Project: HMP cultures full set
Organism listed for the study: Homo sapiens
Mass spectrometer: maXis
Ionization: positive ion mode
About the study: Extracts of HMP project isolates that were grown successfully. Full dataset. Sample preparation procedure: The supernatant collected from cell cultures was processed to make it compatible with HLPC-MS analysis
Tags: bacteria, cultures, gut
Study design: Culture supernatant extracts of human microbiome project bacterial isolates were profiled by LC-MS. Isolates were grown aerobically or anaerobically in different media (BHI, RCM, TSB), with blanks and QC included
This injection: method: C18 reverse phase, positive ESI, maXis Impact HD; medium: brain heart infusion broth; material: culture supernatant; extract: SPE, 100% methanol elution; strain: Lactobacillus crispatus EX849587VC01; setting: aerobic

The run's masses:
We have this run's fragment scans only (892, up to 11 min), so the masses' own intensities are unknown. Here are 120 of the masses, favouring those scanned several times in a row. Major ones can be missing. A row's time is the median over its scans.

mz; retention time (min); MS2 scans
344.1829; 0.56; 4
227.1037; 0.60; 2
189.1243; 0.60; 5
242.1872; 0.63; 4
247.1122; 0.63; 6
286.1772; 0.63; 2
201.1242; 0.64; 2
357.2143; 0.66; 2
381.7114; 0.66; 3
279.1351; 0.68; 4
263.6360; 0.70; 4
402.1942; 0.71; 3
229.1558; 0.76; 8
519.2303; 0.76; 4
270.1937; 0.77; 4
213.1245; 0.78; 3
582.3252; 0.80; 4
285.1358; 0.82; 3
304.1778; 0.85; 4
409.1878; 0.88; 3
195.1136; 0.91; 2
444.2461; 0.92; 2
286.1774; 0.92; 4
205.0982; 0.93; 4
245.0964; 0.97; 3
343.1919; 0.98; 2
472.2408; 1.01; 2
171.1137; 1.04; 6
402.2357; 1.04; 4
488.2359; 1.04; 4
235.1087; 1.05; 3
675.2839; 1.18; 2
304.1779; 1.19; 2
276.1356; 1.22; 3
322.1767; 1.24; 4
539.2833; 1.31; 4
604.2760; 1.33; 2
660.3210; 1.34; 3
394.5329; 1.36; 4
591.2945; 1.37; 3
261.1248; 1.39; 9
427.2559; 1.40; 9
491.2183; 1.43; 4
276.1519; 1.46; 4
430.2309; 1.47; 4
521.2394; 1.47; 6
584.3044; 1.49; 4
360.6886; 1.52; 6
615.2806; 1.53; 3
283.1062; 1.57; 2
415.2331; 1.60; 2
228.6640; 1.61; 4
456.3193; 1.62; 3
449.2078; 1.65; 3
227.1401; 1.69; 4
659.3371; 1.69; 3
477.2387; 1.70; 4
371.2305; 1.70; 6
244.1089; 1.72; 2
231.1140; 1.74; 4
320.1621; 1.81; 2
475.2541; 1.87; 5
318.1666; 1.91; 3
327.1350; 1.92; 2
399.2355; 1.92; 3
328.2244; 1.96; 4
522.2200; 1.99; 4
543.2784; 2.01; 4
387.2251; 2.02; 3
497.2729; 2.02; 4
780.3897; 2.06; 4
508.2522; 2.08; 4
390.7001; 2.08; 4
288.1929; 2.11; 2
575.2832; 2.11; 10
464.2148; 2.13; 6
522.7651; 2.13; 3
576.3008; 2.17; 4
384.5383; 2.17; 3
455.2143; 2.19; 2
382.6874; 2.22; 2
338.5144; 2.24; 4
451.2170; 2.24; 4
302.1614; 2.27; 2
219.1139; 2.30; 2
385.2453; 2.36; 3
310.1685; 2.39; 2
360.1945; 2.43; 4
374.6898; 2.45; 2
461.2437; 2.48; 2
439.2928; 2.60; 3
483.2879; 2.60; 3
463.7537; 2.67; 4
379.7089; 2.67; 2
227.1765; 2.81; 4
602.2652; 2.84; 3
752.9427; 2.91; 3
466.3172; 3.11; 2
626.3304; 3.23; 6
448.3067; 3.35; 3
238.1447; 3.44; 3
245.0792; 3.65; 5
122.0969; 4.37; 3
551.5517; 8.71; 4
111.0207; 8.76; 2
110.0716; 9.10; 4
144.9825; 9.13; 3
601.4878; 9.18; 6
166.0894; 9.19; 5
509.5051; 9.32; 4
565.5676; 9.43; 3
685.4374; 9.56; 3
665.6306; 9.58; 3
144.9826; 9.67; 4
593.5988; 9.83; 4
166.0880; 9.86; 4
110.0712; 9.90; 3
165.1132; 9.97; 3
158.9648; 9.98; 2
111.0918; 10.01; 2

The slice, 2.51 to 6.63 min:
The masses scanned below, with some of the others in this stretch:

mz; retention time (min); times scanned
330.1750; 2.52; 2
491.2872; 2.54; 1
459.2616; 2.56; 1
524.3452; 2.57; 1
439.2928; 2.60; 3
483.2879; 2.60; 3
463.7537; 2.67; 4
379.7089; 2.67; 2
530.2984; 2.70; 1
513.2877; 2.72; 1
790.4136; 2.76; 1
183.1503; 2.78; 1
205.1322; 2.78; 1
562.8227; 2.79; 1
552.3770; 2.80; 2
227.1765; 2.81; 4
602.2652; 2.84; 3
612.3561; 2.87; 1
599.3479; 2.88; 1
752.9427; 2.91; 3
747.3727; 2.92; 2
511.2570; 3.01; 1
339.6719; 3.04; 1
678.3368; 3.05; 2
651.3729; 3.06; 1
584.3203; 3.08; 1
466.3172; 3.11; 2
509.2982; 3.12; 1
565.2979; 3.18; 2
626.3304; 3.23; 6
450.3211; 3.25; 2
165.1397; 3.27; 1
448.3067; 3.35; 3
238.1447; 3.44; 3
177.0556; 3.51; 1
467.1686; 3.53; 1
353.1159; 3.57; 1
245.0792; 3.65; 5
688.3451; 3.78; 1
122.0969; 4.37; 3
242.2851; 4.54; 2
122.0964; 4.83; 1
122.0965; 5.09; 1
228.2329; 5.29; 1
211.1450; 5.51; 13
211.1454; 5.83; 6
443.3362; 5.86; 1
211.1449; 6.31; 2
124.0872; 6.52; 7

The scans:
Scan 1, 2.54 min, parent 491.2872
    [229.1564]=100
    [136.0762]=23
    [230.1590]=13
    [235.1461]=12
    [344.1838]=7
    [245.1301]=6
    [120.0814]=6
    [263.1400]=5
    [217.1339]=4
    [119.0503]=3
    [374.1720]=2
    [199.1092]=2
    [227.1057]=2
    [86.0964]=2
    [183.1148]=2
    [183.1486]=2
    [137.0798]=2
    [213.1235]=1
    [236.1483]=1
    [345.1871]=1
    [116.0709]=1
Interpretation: C25H39N4O6+; most likely C25H38N4O6 as [M+H]+. No structure assigned. Class: Carboxylic acids and derivatives.
Annotated peaks: 344.1838: C15H26N3O6+ | 263.1400: C14H19N2O3+ | 245.1301: C14H17N2O2+ | 235.1461: C13H19N2O2+ | 229.1564: C11H21N2O3+ | 136.0762: C8H10NO+ | 120.0814: C8H10N+
Ranked candidates for C25H38N4O6 [M+H]+: 46% tyrosyl-l-valyl-l-prolyl-l-leucine, CC(C)CC(NC(=O)C1CCCN1C(=O)C(NC(=O)C(N)Cc1ccc(O)cc1)C(C)C)C(=O)O | 9% CCC(C)C(NC(=O)C1CCCN1C(=O)C(NC(=O)C(N)Cc1ccc(O)cc1)C(C)C)C(=O)O (in silico) | 45% none of these

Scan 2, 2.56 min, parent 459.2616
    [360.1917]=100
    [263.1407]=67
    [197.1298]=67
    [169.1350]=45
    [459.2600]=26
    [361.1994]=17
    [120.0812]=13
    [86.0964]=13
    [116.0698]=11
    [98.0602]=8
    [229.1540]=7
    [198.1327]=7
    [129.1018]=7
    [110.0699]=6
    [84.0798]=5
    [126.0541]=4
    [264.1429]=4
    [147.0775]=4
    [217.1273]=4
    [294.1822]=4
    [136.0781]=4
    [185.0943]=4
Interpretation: C24H35N4O5+; most likely C24H34N4O5 as [M+H]+. No structure assigned. Class: Polypeptides.
Annotated peaks: 459.2600: C24H35N4O5+ (precursor) | 361.1994: C21H29O5+ | 360.1917: C19H26N3O4+ | 263.1407: C14H19N2O3+ | 229.1540: C11H21N2O3+ | 197.1298: C10H17N2O2+ | 169.1350: C9H17N2O+ | 147.0775: C5H11N2O3+ | 129.1018: C6H13N2O+ | 120.0812: C8H10N+ | 98.0602: C5H8NO+ | 86.0964: C5H12N+
Ranked candidates for C24H34N4O5 [M+H]+: 23% CC(C)C(N)C(=O)N1CCCC1C(=O)N1CCCC1C(=O)NC(Cc1ccccc1)C(=O)O (in silico) | 77% none of these

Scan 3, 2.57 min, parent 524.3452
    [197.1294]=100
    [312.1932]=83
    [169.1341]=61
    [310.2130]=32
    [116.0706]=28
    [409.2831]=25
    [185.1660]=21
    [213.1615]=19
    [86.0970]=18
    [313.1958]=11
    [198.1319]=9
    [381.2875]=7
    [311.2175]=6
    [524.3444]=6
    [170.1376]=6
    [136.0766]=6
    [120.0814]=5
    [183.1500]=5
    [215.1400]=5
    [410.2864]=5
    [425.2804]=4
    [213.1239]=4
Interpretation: C26H46N5O6+; most likely C26H45N5O6 as [M+H]+. No structure assigned. Class: Polypeptides.
Annotated peaks: 524.3444: C26H46N5O6+ (precursor) | 409.2831: C21H37N4O4+ | 381.2875: C20H37N4O3+ | 312.1932: C15H26N3O4+ | 310.2130: C16H28N3O3+ | 215.1400: C10H19N2O3+ | 213.1615: C11H21N2O2+ | 197.1294: C10H17N2O2+ | 185.1660: C10H21N2O+ | 183.1500: C10H19N2O+ | 169.1341: C9H17N2O+ | 136.0766: C8H10NO+ | 120.0814: C8H10N+ | 116.0706: C5H10NO2+ | 86.0970: C5H12N+
Ranked candidates for C26H45N5O6 [M+H]+: 45% CC(C)CC(NC(=O)C(N)C(C)C)C(=O)N1CCCC1C(=O)NC(C(=O)N1CCCC1C(=O)O)C(C)C | 5% CCC(C)C(NC(=O)C(N)C(C)C)C(=O)N1CCCC1C(=O)NC(C(=O)N1CCCC1C(=O)O)C(C)C (in silico) | 50% none of these

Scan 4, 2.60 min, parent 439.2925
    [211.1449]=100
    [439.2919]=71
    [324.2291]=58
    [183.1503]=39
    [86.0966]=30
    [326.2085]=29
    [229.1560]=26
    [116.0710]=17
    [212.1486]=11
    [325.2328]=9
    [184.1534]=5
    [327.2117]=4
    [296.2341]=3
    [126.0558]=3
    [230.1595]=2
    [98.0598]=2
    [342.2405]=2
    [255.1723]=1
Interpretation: C22H39N4O5+; most likely C22H38N4O5 as [M+H]+. No structure assigned. Class: Polypeptides.
Annotated peaks: 439.2919: C22H39N4O5+ (precursor) | 326.2085: C16H28N3O4+ | 324.2291: C17H30N3O3+ | 229.1560: C11H21N2O3+ | 211.1449: C11H19N2O2+ | 183.1503: C10H19N2O+ | 116.0710: C5H10NO2+ | 86.0966: C5H12N+
Ranked candidates for C22H38N4O5 [M+H]+: 7% CC(C)CC(N)C(=O)N1CCCC1C(=O)NC(CC(C)C)C(=O)N1CCCC1C(=O)O (in silico) | 4% CCC(C)C(N)C(=O)N1CCCC1C(=O)NC(CC(C)C)C(=O)N1CCCC1C(=O)O (in silico) | 3% CCC(C)C(NC(=O)C1CCCN1C(=O)C(N)CC(C)C)C(=O)N1CCCC1C(=O)O (in silico) | 86% none of these

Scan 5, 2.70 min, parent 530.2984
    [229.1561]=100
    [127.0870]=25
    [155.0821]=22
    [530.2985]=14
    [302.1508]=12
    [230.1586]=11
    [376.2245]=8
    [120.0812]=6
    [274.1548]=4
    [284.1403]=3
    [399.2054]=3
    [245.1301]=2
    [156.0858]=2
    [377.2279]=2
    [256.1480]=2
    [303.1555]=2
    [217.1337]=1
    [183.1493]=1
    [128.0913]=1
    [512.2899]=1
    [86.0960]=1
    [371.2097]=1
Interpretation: C27H40N5O6+; most likely C27H39N5O6 as [M+H]+. No structure assigned. Class: Polypeptides.
Annotated peaks: 530.2985: C27H40N5O6+ (precursor) | 376.2245: C20H30N3O4+ | 302.1508: C16H20N3O3+ | 274.1548: C15H20N3O2+ | 229.1561: C11H21N2O3+ | 155.0821: C7H11N2O2+ | 127.0870: C6H11N2O+ | 120.0812: C8H10N+
Ranked candidates for C27H39N5O6 [M+H]+: 49% CCC(C)C(NC(=O)C1CCCN1C(=O)C(Cc1ccccc1)NC(=O)C1CCCN1C(=O)CN)C(=O)O | 21% CC(C)CC(NC(=O)C1CCCN1C(=O)C(Cc1ccccc1)NC(=O)C1CCCN1C(=O)CN)C(=O)O | 30% none of these

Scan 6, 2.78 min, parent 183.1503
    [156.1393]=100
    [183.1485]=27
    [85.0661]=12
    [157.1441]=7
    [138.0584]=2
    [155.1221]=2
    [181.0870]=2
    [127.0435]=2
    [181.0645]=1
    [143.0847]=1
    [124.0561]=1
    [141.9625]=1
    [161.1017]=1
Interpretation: C10H19N2O+; most likely C10H18N2O as [M+H]+. No structure assigned.
Annotated peaks: 183.1485: C10H19N2O+ (precursor) | 156.1393: C9H18NO+ | 85.0661: C5H9O+

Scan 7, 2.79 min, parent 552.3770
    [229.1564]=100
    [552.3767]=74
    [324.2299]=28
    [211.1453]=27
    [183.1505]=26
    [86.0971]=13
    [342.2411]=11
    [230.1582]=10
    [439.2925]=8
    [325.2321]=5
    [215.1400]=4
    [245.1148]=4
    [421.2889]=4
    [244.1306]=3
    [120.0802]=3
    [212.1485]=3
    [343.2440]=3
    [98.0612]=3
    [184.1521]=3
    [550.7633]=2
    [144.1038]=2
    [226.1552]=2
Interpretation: C28H50N5O6+; most likely C28H49N5O6 as [M+H]+. No structure assigned. Class: Carboxylic acids and derivatives.
Annotated peaks: 552.3767: C28H50N5O6+ (precursor) | 439.2925: C22H39N4O5+ | 342.2411: C17H32N3O4+ | 324.2299: C17H30N3O3+ | 229.1564: C11H21N2O3+ | 215.1400: C10H19N2O3+ | 211.1453: C11H19N2O2+ | 183.1505: C10H19N2O+ | 86.0971: C5H12N+
Ranked candidates for C28H49N5O6 [M+H]+: 33% CC(C)CC(N)C(=O)N1CCCC1C(=O)NC(CC(C)C)C(=O)N1CCCC1C(=O)NC(CC(C)C)C(=O)O | 10% CCC(C)C(N)C(=O)N1CCCC1C(=O)NC(C(=O)N1CCCC1C(=O)NC(C(=O)O)C(C)CC)C(C)CC (in silico) | 57% none of these

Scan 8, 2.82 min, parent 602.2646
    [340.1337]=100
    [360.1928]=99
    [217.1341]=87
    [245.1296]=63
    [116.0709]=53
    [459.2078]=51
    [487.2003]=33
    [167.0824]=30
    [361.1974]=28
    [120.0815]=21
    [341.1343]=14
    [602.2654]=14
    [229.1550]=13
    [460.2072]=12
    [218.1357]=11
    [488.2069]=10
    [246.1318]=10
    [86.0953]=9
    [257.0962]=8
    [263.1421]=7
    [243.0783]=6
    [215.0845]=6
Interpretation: C29H40N5O7S+; most likely C29H39N5O7S as [M+H]+. No structure assigned.
Annotated peaks: 602.2654: C29H40N5O7S+ (precursor) | 340.1337: C15H22N3O4S+ | 245.1296: C14H17N2O2+ | 229.1550: C11H21N2O3+ | 217.1341: C13H17N2O+ | 167.0824: C8H11N2O2+ | 120.0815: C8H10N+ | 116.0709: C5H10NO2+
Ranked candidates for C29H39N5O7S [M+H]+: 22% CSCCC(NC(=O)C1CCC(=O)N1)C(=O)N1CCCC1C(=O)NC(Cc1ccccc1)C(=O)N1CCCC1C(=O)O (in silico) | 78% none of these

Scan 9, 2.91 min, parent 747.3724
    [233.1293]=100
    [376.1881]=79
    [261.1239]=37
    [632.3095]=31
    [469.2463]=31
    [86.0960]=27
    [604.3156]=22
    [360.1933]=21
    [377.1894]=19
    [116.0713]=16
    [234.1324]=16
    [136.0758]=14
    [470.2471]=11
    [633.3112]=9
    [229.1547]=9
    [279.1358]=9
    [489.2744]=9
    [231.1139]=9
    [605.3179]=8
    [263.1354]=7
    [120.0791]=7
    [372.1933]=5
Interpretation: C39H51N6O9+; most likely C39H50N6O9 as [M+H]+. No structure assigned. Class: Polypeptides.
Annotated peaks: 632.3095: C34H42N5O7+ | 376.1881: C19H26N3O5+ | 372.1933: C20H26N3O4+ | 360.1933: C19H26N3O4+ | 263.1354: C9H19N4O5+ | 261.1239: C14H17N2O3+ | 233.1293: C13H17N2O2+ | 231.1139: C13H15N2O2+ | 229.1547: C11H21N2O3+ | 136.0758: C8H10NO+ | 116.0713: C5H10NO2+ | 86.0960: C5H12N+
Ranked candidates for C39H50N6O9 [M+H]+: 18% CC(C)CC(NC(=O)C(Cc1ccccc1)NC(=O)C1CCC(=O)N1)C(=O)N1CCCC1C(=O)NC(Cc1ccc(O)cc1)C(=O)N1CCCC1C(=O)O (in silico) | 82% none of these

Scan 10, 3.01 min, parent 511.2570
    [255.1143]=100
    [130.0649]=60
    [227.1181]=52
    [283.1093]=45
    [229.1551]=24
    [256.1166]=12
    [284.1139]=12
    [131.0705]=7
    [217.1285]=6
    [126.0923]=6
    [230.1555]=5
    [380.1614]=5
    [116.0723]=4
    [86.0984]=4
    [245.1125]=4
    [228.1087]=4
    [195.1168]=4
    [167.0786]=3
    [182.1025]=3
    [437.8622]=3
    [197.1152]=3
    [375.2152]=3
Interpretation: C27H35N4O6+; most likely C27H34N4O6 as [M+H]+. No structure assigned.
Annotated peaks: 380.1614: C21H22N3O4+ | 283.1093: C16H15N2O3+ | 255.1143: C15H15N2O2+ | 229.1551: C11H21N2O3+ | 227.1181: C14H15N2O+ | 130.0649: C9H8N+ | 126.0923: C7H12NO+

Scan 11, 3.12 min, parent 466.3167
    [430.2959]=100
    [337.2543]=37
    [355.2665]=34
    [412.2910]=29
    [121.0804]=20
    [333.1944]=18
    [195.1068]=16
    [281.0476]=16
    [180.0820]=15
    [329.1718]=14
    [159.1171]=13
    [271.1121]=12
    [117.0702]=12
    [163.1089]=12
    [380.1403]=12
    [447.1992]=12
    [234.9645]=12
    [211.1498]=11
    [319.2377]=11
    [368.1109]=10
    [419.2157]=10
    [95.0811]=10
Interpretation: The ion is C26H44NO6+. Class: Steroids and steroid derivatives.
Annotated peaks: 430.2959: C26H40NO4+ | 355.2665: C24H35O2+ | 337.2543: C24H33O+ | 333.1944: C19H27NO4+• | 211.1498: C16H19+ | 180.0820: C13H10N+ | 159.1171: C12H15+ | 117.0702: C9H9+

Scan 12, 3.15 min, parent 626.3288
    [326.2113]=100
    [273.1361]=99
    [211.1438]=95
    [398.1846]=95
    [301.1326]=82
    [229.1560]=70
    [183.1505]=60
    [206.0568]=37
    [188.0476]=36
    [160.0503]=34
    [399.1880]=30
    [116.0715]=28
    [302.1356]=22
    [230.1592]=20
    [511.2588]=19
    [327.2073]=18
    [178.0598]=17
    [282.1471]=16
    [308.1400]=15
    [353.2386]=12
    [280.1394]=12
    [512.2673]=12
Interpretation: C31H44N7O7+; most likely C31H43N7O7 as [M+H]+. No structure assigned. Class: Carboxylic acids and derivatives.
Annotated peaks: 511.2588: C27H35N4O6+ | 398.1846: C20H24N5O4+ | 353.2386: C14H33N4O6+ | 327.2073: C20H27N2O2+ | 308.1400: C18H18N3O2+ | 229.1560: C11H21N2O3+ | 211.1438: C11H19N2O2+ | 206.0568: C9H8N3O3+ | 188.0476: C11H8O3+• | 183.1505: C10H19N2O+ | 160.0503: C8H6N3O+ | 116.0715: C5H10NO2+

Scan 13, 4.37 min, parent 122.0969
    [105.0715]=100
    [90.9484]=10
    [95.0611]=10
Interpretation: The ion is C8H12N+.
Annotated peaks: 105.0715: C8H9+

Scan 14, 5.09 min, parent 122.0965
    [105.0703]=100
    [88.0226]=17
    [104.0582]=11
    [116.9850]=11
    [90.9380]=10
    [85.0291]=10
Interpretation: The ion is C8H12N+.
Annotated peaks: 105.0703: C8H9+

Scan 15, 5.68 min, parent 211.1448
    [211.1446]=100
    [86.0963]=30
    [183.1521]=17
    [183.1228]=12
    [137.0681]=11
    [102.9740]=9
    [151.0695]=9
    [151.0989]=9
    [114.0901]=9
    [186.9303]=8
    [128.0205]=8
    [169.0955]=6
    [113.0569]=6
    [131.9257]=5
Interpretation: C11H19N2O2+; most likely C11H18N2O2 as [M+H]+. No structure assigned.

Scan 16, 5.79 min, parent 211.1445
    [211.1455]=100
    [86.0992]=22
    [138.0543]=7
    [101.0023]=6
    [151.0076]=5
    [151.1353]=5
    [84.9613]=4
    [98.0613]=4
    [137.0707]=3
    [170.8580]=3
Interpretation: Tentative composition C11H19N2O2+.

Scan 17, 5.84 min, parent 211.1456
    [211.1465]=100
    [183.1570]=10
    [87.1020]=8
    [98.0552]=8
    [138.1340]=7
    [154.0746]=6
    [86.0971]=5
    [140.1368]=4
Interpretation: Tentative composition C11H19N2O2+. A better scan would help confirm this.

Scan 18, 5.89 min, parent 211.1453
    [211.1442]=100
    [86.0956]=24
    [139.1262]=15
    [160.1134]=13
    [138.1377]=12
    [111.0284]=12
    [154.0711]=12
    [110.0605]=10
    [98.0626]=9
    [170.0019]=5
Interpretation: Tentative composition C11H19N2O2+. A better scan would help confirm this.

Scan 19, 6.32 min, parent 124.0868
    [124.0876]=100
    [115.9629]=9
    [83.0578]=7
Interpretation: The ion is C6H10N3+. A better scan would help confirm this.

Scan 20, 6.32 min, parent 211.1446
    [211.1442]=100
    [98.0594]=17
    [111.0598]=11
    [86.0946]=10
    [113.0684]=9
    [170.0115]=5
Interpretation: C11H19N2O2+; most likely C11H18N2O2 as [M+H]+. No structure assigned.

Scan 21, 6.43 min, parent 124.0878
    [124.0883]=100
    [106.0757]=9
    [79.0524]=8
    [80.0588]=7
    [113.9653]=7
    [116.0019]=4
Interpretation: Tentative composition C6H10N3+. A better scan would help confirm this.

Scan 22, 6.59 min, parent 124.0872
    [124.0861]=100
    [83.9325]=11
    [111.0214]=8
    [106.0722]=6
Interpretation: Tentative composition C6H10N3+.

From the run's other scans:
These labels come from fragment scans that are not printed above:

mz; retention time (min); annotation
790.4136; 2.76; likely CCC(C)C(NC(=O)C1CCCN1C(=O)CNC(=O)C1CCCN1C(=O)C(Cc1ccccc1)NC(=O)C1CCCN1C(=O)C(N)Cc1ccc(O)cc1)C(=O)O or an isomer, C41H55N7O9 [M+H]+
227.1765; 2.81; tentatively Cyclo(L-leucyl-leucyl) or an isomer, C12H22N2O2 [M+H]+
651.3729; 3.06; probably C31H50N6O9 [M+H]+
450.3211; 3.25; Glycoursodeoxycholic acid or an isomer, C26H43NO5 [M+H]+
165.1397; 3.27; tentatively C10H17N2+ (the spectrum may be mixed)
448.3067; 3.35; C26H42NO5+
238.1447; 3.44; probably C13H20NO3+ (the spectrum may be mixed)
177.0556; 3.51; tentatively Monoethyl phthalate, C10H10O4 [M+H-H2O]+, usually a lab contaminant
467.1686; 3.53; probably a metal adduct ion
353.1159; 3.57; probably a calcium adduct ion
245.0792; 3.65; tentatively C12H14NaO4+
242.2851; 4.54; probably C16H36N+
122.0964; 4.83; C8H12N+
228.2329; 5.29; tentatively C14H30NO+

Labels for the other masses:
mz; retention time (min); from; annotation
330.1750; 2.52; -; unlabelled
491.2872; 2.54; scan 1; probably C25H38N4O6 [M+H]+
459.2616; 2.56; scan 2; probably C24H34N4O5 [M+H]+
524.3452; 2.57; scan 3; probably C26H45N5O6 [M+H]+
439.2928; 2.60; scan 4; probably C22H38N4O5 [M+H]+
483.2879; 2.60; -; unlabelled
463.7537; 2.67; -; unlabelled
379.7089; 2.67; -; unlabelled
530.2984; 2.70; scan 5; probably C27H39N5O6 [M+H]+
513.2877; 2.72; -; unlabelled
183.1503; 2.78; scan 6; probably C10H18N2O [M+H]+
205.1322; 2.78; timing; probably [M+Na]+ of the molecule that gives 183.1503 (C10H18N2O)
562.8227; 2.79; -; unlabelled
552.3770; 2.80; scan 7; probably C28H49N5O6 [M+H]+
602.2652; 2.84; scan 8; probably C29H39N5O7S [M+H]+
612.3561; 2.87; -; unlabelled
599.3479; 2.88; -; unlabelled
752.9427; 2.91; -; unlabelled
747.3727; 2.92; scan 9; probably C39H50N6O9 [M+H]+
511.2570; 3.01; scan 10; probably C27H34N4O6 [M+H]+
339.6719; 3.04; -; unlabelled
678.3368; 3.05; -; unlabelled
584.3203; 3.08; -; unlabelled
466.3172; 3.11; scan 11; C26H44NO6+
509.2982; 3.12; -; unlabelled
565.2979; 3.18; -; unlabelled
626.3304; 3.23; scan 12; probably C31H43N7O7 [M+H]+
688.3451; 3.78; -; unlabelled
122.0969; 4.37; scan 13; C8H12N+
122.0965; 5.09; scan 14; C8H12N+
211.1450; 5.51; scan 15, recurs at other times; probably C11H18N2O2 [M+H]+ (perhaps background, or a peak's tail)
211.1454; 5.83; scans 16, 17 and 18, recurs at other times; tentatively C11H19N2O2+ (perhaps background, or a peak's tail)
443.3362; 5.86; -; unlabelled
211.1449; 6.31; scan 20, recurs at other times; probably C11H18N2O2 [M+H]+ (perhaps background, or a peak's tail)
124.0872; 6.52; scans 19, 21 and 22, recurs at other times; probably C6H10N3+ (perhaps background, or a peak's tail)

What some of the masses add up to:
- At 2.78 min, 2 masses probably come from one molecule, C10H18N2O: 183.1503 [M+H]+ and 205.1322 [M+Na]+.